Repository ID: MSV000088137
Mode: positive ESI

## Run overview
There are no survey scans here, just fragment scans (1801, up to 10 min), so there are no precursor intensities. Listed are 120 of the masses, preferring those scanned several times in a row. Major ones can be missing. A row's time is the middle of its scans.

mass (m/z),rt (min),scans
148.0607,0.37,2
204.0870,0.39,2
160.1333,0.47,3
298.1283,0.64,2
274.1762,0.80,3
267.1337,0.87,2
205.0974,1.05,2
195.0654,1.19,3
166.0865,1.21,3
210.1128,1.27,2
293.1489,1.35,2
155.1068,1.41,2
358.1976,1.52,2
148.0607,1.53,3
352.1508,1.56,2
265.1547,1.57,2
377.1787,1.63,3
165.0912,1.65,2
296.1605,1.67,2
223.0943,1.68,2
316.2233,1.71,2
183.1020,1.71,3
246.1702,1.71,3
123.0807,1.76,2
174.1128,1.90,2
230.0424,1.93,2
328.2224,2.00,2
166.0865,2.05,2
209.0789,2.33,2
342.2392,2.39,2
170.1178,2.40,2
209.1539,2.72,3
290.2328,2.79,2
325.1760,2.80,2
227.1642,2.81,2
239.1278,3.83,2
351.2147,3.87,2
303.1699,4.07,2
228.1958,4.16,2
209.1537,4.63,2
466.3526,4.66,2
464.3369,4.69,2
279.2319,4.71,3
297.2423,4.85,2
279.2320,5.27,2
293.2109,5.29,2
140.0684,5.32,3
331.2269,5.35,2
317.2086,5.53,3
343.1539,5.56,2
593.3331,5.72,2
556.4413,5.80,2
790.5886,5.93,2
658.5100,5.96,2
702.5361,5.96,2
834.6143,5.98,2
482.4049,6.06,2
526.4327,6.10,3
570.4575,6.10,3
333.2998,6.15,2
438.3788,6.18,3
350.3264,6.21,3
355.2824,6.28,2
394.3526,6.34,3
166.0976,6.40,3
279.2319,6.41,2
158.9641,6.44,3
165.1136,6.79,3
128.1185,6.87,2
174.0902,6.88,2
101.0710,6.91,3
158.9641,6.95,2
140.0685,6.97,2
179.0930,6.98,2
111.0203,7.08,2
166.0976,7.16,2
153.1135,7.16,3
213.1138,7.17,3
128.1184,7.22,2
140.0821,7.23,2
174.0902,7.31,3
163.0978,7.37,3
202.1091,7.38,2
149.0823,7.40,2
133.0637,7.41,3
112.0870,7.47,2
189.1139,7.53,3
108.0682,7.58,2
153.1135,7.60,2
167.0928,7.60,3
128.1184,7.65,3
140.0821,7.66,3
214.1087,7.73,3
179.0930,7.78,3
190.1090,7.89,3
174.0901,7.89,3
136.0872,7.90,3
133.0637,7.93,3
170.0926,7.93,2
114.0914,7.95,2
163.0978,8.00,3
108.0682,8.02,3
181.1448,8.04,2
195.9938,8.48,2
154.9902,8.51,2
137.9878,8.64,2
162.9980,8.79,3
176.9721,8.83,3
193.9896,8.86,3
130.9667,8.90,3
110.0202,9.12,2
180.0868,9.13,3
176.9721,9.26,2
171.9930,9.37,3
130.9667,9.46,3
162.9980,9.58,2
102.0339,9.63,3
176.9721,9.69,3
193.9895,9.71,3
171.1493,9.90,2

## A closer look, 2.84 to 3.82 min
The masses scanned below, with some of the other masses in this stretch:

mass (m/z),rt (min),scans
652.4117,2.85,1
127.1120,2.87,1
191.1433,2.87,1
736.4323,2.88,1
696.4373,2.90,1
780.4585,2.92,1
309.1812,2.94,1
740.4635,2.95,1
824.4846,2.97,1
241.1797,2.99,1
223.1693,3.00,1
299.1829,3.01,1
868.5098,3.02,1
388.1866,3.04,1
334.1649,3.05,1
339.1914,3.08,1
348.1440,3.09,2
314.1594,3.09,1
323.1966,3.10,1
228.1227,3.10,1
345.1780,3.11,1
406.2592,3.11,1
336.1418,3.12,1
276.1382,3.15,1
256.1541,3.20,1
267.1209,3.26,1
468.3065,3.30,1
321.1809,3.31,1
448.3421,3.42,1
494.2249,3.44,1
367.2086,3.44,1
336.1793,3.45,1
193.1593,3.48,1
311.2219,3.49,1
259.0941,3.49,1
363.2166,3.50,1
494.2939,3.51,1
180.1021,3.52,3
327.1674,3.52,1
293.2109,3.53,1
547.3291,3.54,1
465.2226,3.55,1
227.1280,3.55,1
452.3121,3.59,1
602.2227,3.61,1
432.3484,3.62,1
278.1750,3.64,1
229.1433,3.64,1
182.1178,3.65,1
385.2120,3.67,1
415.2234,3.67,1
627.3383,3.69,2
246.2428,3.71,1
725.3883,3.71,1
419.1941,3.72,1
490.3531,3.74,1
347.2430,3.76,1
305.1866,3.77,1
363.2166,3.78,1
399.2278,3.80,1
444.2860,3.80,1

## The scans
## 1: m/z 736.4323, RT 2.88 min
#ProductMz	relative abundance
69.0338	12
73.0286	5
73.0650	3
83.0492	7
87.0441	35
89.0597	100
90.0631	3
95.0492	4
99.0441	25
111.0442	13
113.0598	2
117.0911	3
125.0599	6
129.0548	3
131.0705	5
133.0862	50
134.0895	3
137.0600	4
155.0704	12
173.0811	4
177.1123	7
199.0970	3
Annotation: C32H66NO17+; most likely C32H62O17 as [M+NH4]+. No structure assigned.
Peaks:
- 69.0338: C4H5O+
- 73.0286: C3H5O2+
- 83.0492: C5H7O+
- 87.0441: C4H7O2+
- 89.0597: C4H9O2+
- 99.0441: C5H7O2+
- 111.0442: C6H7O2+
- 125.0599: C7H9O2+
- 131.0705: C6H11O3+
- 133.0862: C6H13O3+
- 155.0704: C8H11O3+
- 177.1123: C8H17O4+
Candidates for C32H62O17 [M+NH4]+, with the chance of each:
- OCCOCCOCCOCCOCCOCCOCCOC1COC2C(OCCOCCOCCOCCOCCOCCO)COC12 (in silico) (12%)
- none of these (88%)

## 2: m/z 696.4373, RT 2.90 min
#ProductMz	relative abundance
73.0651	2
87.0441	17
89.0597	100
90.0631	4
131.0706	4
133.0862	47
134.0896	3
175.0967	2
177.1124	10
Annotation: Likely HO-PEG15-OH, OCCOCCOCCOCCOCCOCCOCCOCCOCCOCCOCCOCCOCCOCCOCCO (C30H62O16, [M+NH4]+). Class: Organooxygen compounds.
Peaks:
- 87.0441: C4H7O2+
- 89.0597: C4H9O2+
- 133.0862: C6H13O3+
- 177.1124: C8H17O4+
Candidates for C30H62O16 [M+NH4]+, with the chance of each:
- HO-PEG15-OH, OCCOCCOCCOCCOCCOCCOCCOCCOCCOCCOCCOCCOCCOCCOCCO (89%)
- none of these (11%)

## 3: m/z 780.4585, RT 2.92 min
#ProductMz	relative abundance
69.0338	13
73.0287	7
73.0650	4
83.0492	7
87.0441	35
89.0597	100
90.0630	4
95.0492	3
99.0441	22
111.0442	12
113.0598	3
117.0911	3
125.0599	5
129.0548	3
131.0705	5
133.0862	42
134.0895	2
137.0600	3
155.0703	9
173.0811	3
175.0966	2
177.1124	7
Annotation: Fragments with one fitting formula: 155.0703 C8H11O3+, 133.0862 C6H13O3+, 125.0599 C7H9O2+, 111.0442 C6H7O2+, 99.0441 C5H7O2+, 89.0597 C4H9O2+, 87.0441 C4H7O2+, 83.0492 C5H7O+, 73.0287 C3H5O2+, 69.0338 C4H5O+.

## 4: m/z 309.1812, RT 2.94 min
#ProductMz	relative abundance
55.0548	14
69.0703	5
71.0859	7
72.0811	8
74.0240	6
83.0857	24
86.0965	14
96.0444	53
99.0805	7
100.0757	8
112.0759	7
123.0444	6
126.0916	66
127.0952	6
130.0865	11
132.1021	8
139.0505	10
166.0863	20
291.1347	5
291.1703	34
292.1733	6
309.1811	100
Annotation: The ion is C16H25N2O4+. A better scan would help confirm this.
Peaks:
- 55.0548: C4H7+
- 69.0703: C5H9+
- 71.0859: C5H11+
- 72.0811: C4H10N+
- 74.0240: C2H4NO2+
- 83.0857: C6H11+
- 86.0965: C5H12N+
- 96.0444: C5H6NO+
- 99.0805: C6H11O+
- 100.0757: C5H10NO+
- 112.0759: C6H10NO+
- 123.0444: C7H7O2+
- 126.0916: C7H12NO+
- 130.0865: C6H12NO2+
- 132.1021: C6H14NO2+
- 139.0505: C6H7N2O2+
- 166.0863: C9H12NO2+
- 291.1703: C16H23N2O3+
- 309.1811: C16H25N2O4+ (precursor)

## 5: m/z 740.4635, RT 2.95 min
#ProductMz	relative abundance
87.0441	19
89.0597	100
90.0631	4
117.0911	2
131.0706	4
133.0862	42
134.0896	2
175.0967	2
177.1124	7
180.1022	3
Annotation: Likely HO-PEG16-OH, OCCOCCOCCOCCOCCOCCOCCOCCOCCOCCOCCOCCOCCOCCOCCOCCO (C32H66O17, [M+NH4]+). Class: Organooxygen compounds.
Peaks:
- 87.0441: C4H7O2+
- 89.0597: C4H9O2+
- 133.0862: C6H13O3+
- 177.1124: C8H17O4+
Candidates for C32H66O17 [M+NH4]+, with the chance of each:
- HO-PEG16-OH, OCCOCCOCCOCCOCCOCCOCCOCCOCCOCCOCCOCCOCCOCCOCCOCCO (84%)
- none of these (16%)

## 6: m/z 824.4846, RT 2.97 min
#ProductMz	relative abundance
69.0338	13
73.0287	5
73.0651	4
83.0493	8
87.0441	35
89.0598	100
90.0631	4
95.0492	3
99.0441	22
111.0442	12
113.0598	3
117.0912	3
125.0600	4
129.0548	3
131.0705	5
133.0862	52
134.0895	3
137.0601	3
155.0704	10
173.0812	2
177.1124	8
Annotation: Ion formula probably C36H74NO19+.
Peaks:
- 69.0338: C4H5O+
- 73.0287: C3H5O2+
- 83.0493: C5H7O+
- 87.0441: C4H7O2+
- 89.0598: C4H9O2+
- 99.0441: C5H7O2+
- 111.0442: C6H7O2+
- 125.0600: C7H9O2+
- 131.0705: C6H11O3+
- 133.0862: C6H13O3+
- 155.0704: C8H11O3+
- 177.1124: C8H17O4+
Candidates for C36H70O19 [M+NH4]+, with the chance of each:
- OCCOCCOCCOCCOCCOCCOCCOCCOC1COC2C(OCCOCCOCCOCCOCCOCCOCCO)COC12 (in silico) (9%)
- OCCOCCOCCOCCOCCOCCOCCOCCOCCOC1COC2C(OCCOCCOCCOCCOCCOCCO)COC12 (in silico) (3%)
- none of these (88%)

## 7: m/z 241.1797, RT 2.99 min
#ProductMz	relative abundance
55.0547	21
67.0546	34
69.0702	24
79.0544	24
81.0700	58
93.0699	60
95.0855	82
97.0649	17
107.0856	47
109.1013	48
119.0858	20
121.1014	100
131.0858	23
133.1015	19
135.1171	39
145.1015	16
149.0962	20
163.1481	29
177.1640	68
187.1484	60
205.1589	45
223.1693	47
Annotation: The ion is C14H25O3+.
Peaks:
- 55.0547: C4H7+
- 67.0546: C5H7+
- 69.0702: C5H9+
- 79.0544: C6H7+
- 81.0700: C6H9+
- 93.0699: C7H9+
- 95.0855: C7H11+
- 97.0649: C6H9O+
- 107.0856: C8H11+
- 109.1013: C8H13+
- 119.0858: C9H11+
- 121.1014: C9H13+
- 131.0858: C10H11+
- 135.1171: C10H15+
- 145.1015: C11H13+
- 163.1481: C12H19+
- 177.1640: C13H21+
- 187.1484: C14H19+
- 205.1589: C14H21O+
- 223.1693: C14H23O2+

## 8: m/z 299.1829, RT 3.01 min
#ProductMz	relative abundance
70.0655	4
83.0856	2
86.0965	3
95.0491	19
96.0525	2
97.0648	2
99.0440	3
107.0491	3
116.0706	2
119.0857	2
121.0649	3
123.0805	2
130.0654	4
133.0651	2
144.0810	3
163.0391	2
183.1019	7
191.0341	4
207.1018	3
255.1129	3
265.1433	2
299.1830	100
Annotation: Fragments with one fitting formula: 144.0810 C10H10N+, 130.0654 C9H8N+, 119.0857 C9H11+, 99.0440 C5H7O2+, 97.0648 C6H9O+, 95.0491 C6H7O+, 86.0965 C5H12N+, 83.0856 C6H11+, 70.0655 C4H8N+.

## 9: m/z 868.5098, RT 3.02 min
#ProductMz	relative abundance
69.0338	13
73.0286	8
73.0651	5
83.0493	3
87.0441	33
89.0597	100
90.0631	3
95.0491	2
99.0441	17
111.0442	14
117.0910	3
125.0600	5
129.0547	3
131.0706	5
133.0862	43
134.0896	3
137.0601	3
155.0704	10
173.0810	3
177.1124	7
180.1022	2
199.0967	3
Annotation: Fragments with one fitting formula: 155.0704 C8H11O3+, 133.0862 C6H13O3+, 111.0442 C6H7O2+, 99.0441 C5H7O2+, 89.0597 C4H9O2+, 87.0441 C4H7O2+, 73.0286 C3H5O2+, 69.0338 C4H5O+.

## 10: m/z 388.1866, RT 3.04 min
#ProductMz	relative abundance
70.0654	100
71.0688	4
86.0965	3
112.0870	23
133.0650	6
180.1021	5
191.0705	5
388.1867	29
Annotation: Formula candidates: C20H26N3O5+ 0.88. Top candidate: [M+H]+ of C20H25N3O5. Assuming C20H26N3O5+: assigned product ions: 191.0705 C11H11O3+, 180.1021 C10H14NO2+, 133.0650 C9H9O+, 112.0870 C5H10N3+, 70.0654 C4H8N+.

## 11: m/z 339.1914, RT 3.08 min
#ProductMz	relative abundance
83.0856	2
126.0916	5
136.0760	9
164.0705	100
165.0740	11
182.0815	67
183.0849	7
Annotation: Formula candidates: C17H27N2O5+ 0.81. Top candidate: [M+H]+ of C17H26N2O5. Assuming C17H27N2O5+: peaks explained: 182.0815 C9H12NO3+, 164.0705 C9H10NO2+, 136.0760 C8H10NO+, 126.0916 C7H12NO+.

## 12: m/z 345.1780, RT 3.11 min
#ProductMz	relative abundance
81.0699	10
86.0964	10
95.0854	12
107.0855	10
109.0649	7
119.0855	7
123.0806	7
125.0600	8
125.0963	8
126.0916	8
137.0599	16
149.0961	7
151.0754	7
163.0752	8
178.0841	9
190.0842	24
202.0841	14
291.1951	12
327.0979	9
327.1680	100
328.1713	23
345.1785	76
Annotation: Formula candidates: C17H26N2NaO4+ 0.13. Neutral losses: H2O to 327.1680. Fragments with one fitting formula: 149.0961 C10H13O+, 126.0916 C7H12NO+, 125.0963 C8H13O+, 125.0600 C7H9O2+, 123.0806 C8H11O+, 119.0855 C9H11+, 109.0649 C7H9O+, 107.0855 C8H11+, 95.0854 C7H11+, 86.0964 C5H12N+, 81.0699 C6H9+.

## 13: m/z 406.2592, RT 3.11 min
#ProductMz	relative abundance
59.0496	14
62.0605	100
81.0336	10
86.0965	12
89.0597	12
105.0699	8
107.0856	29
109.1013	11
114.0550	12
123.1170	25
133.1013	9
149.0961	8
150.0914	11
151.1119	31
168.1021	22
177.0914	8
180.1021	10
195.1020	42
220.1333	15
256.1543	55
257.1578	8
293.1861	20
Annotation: Ion formula probably C23H36NO5+.
Peaks:
- 59.0496: C3H7O+
- 62.0605: C2H8NO+
- 81.0336: C5H5O+
- 86.0965: C5H12N+
- 105.0699: C8H9+
- 107.0856: C8H11+
- 109.1013: C8H13+
- 114.0550: C5H8NO2+
- 123.1170: C9H15+
- 133.1013: C10H13+
- 149.0961: C10H13O+
- 150.0914: C9H12NO+
- 151.1119: C10H15O+
- 168.1021: C9H14NO2+
- 177.0914: C11H13O2+
- 180.1021: C10H14NO2+
- 195.1020: C11H15O3+
- 220.1333: C13H18NO2+
- 256.1543: C13H22NO4+

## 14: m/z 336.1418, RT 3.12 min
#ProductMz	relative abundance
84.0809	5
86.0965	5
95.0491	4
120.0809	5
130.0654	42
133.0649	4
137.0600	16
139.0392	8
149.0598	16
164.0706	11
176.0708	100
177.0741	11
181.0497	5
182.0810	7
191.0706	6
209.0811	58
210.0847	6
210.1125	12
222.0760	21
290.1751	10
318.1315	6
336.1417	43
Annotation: C15H23NNaO6+; most likely C15H23NO6 as [M+Na]+. No structure assigned. This ion alone may not settle the call.
Peaks:
- 84.0809: C5H10N+
- 86.0965: C5H12N+
- 95.0491: C6H7O+
- 120.0809: C8H10N+
- 130.0654: C9H8N+
- 133.0649: C9H9O+
- 137.0600: C8H9O2+
- 139.0392: C7H7O3+
- 149.0598: C9H9O2+
- 164.0706: C9H10NO2+
- 176.0708: C10H10NO2+
- 181.0497: C9H9O4+
- 182.0810: C9H12NO3+
- 191.0706: C11H11O3+
- 209.0811: C11H13O4+
- 210.1125: C11H16NO3+
- 222.0760: C11H12NO4+
- 318.1315: C15H21NNaO5+
- 336.1417: C15H23NNaO6+ (precursor)

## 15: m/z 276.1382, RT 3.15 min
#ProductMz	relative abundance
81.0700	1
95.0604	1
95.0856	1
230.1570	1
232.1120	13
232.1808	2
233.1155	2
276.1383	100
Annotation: Ion formula probably C19H18NO+.
Peaks:
- 81.0700: C6H9+
- 95.0856: C7H11+
- 232.1120: C17H14N+
- 276.1383: C19H18NO+ (precursor)

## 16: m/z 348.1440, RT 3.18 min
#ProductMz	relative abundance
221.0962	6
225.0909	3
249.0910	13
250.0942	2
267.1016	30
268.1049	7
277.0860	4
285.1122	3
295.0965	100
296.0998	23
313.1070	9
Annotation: C18H22NO6+; most likely C18H18O6 as [M+NH4]+. No structure assigned.
Peaks:
- 221.0962: C16H13O+
- 249.0910: C17H13O2+
- 267.1016: C17H15O3+
- 295.0965: C18H15O4+
- 313.1070: C18H17O5+
Candidates for C18H18O6 [M+NH4]+, with the chance of each:
- O=C(O)CCc1ccc(O)c(-c2cc(CCC(=O)O)ccc2O)c1 (21%)
- 2,2-bis(3-hydroxyphenyl)hexanedioic acid, O=C(O)CCCC(C(=O)O)(c1cccc(O)c1)c1cccc(O)c1 (5%)
- none of these (74%)

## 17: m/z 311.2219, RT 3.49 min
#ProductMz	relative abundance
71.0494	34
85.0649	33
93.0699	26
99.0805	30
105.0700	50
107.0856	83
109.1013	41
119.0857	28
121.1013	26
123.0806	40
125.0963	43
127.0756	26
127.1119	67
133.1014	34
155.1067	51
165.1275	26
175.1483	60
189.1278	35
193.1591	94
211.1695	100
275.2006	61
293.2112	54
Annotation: The ion is C18H31O4+.
Peaks:
- 71.0494: C4H7O+
- 85.0649: C5H9O+
- 93.0699: C7H9+
- 99.0805: C6H11O+
- 105.0700: C8H9+
- 107.0856: C8H11+
- 109.1013: C8H13+
- 119.0857: C9H11+
- 121.1013: C9H13+
- 123.0806: C8H11O+
- 125.0963: C8H13O+
- 127.0756: C7H11O2+
- 127.1119: C8H15O+
- 133.1014: C10H13+
- 155.1067: C9H15O2+
- 165.1275: C11H17O+
- 175.1483: C13H19+
- 193.1591: C13H21O+
- 211.1695: C13H23O2+
- 275.2006: C18H27O2+
- 293.2112: C18H29O3+

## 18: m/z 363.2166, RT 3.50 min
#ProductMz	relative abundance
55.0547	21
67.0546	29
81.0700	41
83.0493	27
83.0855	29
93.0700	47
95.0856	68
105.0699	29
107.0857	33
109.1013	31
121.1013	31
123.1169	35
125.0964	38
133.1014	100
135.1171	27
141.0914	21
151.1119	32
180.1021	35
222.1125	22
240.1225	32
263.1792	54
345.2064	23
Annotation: C21H31O5+; most likely C21H30O5 as [M+H]+. No structure assigned.
Peaks:
- 55.0547: C4H7+
- 67.0546: C5H7+
- 81.0700: C6H9+
- 83.0493: C5H7O+
- 83.0855: C6H11+
- 93.0700: C7H9+
- 95.0856: C7H11+
- 105.0699: C8H9+
- 107.0857: C8H11+
- 109.1013: C8H13+
- 121.1013: C9H13+
- 123.1169: C9H15+
- 125.0964: C8H13O+
- 133.1014: C10H13+
- 135.1171: C10H15+
- 141.0914: C8H13O2+
- 151.1119: C10H15O+
- 263.1792: C20H23+
- 345.2064: C21H29O4+

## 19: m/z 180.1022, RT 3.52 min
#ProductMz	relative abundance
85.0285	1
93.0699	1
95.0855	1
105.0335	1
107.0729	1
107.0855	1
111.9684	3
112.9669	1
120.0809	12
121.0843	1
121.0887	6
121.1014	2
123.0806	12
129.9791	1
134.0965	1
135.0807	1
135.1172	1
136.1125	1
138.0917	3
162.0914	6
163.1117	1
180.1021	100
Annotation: The ion is C10H14NO2+.
Peaks:
- 85.0285: C4H5O2+
- 93.0699: C7H9+
- 95.0855: C7H11+
- 105.0335: C7H5O+
- 107.0855: C8H11+
- 120.0809: C8H10N+
- 121.0887: C8H11N+•
- 121.1014: C9H13+
- 123.0806: C8H11O+
- 134.0965: C9H12N+
- 135.0807: C9H11O+
- 136.1125: C9H14N+
- 138.0917: C8H12NO+
- 162.0914: C10H12NO+
- 180.1021: C10H14NO2+ (precursor)

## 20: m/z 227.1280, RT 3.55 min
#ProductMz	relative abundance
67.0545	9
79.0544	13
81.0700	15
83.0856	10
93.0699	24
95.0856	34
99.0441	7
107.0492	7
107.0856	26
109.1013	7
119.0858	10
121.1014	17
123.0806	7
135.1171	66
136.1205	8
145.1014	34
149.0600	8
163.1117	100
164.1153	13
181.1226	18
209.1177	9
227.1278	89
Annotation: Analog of Dodecanedioic acid (O=C(O)CCCCCCCCCCC(=O)O); mass difference -4.0313, -H4. 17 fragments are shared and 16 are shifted. Formula C12H18O4, [M+H]+. Treat the relationship as a lead only.
Peaks:
- 67.0545: C5H7+
- 79.0544: C6H7+
- 81.0700: C6H9+
- 83.0856: C6H11+
- 93.0699: C7H9+
- 95.0856: C7H11+
- 107.0492: C7H7O+
- 107.0856: C8H11+
- 109.1013: C8H13+
- 119.0858: C9H11+
- 121.1014: C9H13+
- 135.1171: C10H15+
- 145.1014: C11H13+
- 163.1117: C11H15O+
- 181.1226: C11H17O2+
- 209.1177: C12H17O3+
- 227.1278: C12H19O4+ (precursor)

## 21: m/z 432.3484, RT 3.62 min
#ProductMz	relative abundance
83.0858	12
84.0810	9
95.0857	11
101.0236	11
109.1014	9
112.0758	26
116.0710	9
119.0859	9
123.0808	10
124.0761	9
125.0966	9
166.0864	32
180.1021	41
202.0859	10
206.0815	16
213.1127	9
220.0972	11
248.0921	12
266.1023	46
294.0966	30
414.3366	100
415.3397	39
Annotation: C27H46NO3+; most likely C27H45NO3 as [M+H]+. No structure assigned. Class: Steroids and steroid derivatives.
Peaks:
- 83.0858: C6H11+
- 84.0810: C5H10N+
- 95.0857: C7H11+
- 101.0236: C4H5O3+
- 109.1014: C8H13+
- 112.0758: C6H10NO+
- 116.0710: C5H10NO2+
- 119.0859: C9H11+
- 123.0808: C8H11O+
- 124.0761: C7H10NO+
- 125.0966: C8H13O+
- 166.0864: C9H12NO2+
- 180.1021: C10H14NO2+
- 202.0859: C12H12NO2+
- 206.0815: C11H12NO3+
- 220.0972: C12H14NO3+
- 414.3366: C27H44NO2+

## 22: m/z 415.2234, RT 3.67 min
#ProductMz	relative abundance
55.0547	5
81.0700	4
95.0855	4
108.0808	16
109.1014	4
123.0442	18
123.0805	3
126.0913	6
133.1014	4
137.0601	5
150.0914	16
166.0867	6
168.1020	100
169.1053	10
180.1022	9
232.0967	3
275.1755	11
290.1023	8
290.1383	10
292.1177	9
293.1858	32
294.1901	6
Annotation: The ion is C23H31N2O5+.
Peaks:
- 55.0547: C4H7+
- 95.0855: C7H11+
- 108.0808: C7H10N+
- 123.0442: C7H7O2+
- 126.0913: C7H12NO+
- 133.1014: C10H13+
- 137.0601: C8H9O2+
- 150.0914: C9H12NO+
- 166.0867: C9H12NO2+
- 168.1020: C9H14NO2+
- 180.1022: C10H14NO2+
- 275.1755: C16H23N2O2+
- 290.1023: C15H16NO5+
- 290.1383: C16H20NO4+
- 292.1177: C15H18NO5+
- 293.1858: C16H25N2O3+

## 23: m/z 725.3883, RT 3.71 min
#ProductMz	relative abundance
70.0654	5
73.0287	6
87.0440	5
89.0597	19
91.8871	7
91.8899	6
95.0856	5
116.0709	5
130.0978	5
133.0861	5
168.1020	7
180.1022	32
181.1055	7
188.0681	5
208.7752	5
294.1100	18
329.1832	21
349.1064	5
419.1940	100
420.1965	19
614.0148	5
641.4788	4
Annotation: Fragments with one fitting formula: 95.0856 C7H11+, 89.0597 C4H9O2+, 73.0287 C3H5O2+, 70.0654 C4H8N+.

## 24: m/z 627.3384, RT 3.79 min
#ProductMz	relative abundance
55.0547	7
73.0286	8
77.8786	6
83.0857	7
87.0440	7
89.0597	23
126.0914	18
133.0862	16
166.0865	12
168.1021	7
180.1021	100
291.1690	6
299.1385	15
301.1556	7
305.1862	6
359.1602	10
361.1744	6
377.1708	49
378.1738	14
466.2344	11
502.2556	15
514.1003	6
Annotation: C33H47N4O8+; most likely C33H46N4O8 as [M+H]+. No structure assigned. Class: Tetrapyrroles and derivatives.
Peaks:
- 55.0547: C4H7+
- 73.0286: C3H5O2+
- 83.0857: C6H11+
- 87.0440: C4H7O2+
- 126.0914: C7H12NO+
- 166.0865: C9H12NO2+
- 168.1021: C9H14NO2+
- 180.1021: C10H14NO2+
- 299.1385: C17H19N2O3+
- 301.1556: C17H21N2O3+
- 305.1862: C17H25N2O3+
- 359.1602: C19H23N2O5+
- 377.1708: C19H25N2O6+
- 466.2344: C26H32N3O5+
- 502.2556: C26H36N3O7+

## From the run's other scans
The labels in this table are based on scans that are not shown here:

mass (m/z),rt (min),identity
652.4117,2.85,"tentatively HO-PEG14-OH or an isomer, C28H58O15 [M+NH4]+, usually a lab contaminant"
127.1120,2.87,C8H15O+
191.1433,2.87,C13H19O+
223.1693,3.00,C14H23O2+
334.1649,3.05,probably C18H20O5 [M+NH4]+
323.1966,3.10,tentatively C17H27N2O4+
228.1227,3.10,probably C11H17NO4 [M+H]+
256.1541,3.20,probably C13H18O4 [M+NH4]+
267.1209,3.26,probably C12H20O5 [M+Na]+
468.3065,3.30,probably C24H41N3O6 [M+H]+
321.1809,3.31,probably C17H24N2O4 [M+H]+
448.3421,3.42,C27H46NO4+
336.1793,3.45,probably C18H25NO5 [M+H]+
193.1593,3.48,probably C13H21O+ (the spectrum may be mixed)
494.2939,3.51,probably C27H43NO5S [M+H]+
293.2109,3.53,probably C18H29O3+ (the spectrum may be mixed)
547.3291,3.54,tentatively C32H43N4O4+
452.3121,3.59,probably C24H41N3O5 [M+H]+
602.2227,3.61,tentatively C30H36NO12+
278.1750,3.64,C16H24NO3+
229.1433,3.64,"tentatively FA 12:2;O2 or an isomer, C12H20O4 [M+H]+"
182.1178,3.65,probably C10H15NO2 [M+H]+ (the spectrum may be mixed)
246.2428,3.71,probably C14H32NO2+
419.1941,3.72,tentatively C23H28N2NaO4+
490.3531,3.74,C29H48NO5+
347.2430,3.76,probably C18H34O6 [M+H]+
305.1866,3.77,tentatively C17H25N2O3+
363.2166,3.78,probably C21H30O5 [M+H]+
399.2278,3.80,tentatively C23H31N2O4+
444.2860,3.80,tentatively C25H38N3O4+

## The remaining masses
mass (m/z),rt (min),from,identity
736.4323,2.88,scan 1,"probably C32H62O17 [M+NH4]+, in a PEG-type series, so probably a contaminant"
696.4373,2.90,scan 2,"likely HO-PEG15-OH, C30H62O16 [M+NH4]+, usually a lab contaminant"
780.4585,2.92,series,"probably a PEG-type polymer or detergent, one of a series with steps of C2H4O"
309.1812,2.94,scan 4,probably C16H25N2O4+
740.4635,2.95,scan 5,"likely HO-PEG16-OH, C32H66O17 [M+NH4]+, usually a lab contaminant"
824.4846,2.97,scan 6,"tentatively C36H74NO19+, in a PEG-type series, so probably a contaminant"
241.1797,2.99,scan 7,C14H25O3+
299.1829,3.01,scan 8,unknown
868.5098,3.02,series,"probably a PEG-type polymer or detergent, one of a series with steps of C2H4O"
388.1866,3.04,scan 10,unknown
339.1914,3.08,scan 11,unknown
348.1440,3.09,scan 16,probably C18H18O6 [M+NH4]+
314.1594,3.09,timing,probably [M+H]+ of the molecule that gives 336.1418 (C15H23NO6)
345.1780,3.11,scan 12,unknown
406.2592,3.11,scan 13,tentatively C23H36NO5+
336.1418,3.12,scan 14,probably C15H23NO6 [M+Na]+
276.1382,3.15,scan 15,tentatively C19H18NO+
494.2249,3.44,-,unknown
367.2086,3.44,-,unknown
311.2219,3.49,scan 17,C18H31O4+
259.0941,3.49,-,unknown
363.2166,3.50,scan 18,probably C21H30O5 [M+H]+
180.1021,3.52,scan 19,C10H14NO2+
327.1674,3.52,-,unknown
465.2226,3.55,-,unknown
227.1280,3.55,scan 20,probably C12H18O4 [M+H]+
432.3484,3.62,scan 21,probably C27H45NO3 [M+H]+
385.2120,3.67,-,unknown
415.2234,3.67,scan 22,C23H31N2O5+
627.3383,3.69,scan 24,probably C33H46N4O8 [M+H]+
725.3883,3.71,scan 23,unknown

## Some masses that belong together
- At 3.12 min, 2 masses probably come from one molecule, C15H23NO6: 336.1418 [M+Na]+ and 314.1594 [M+H]+.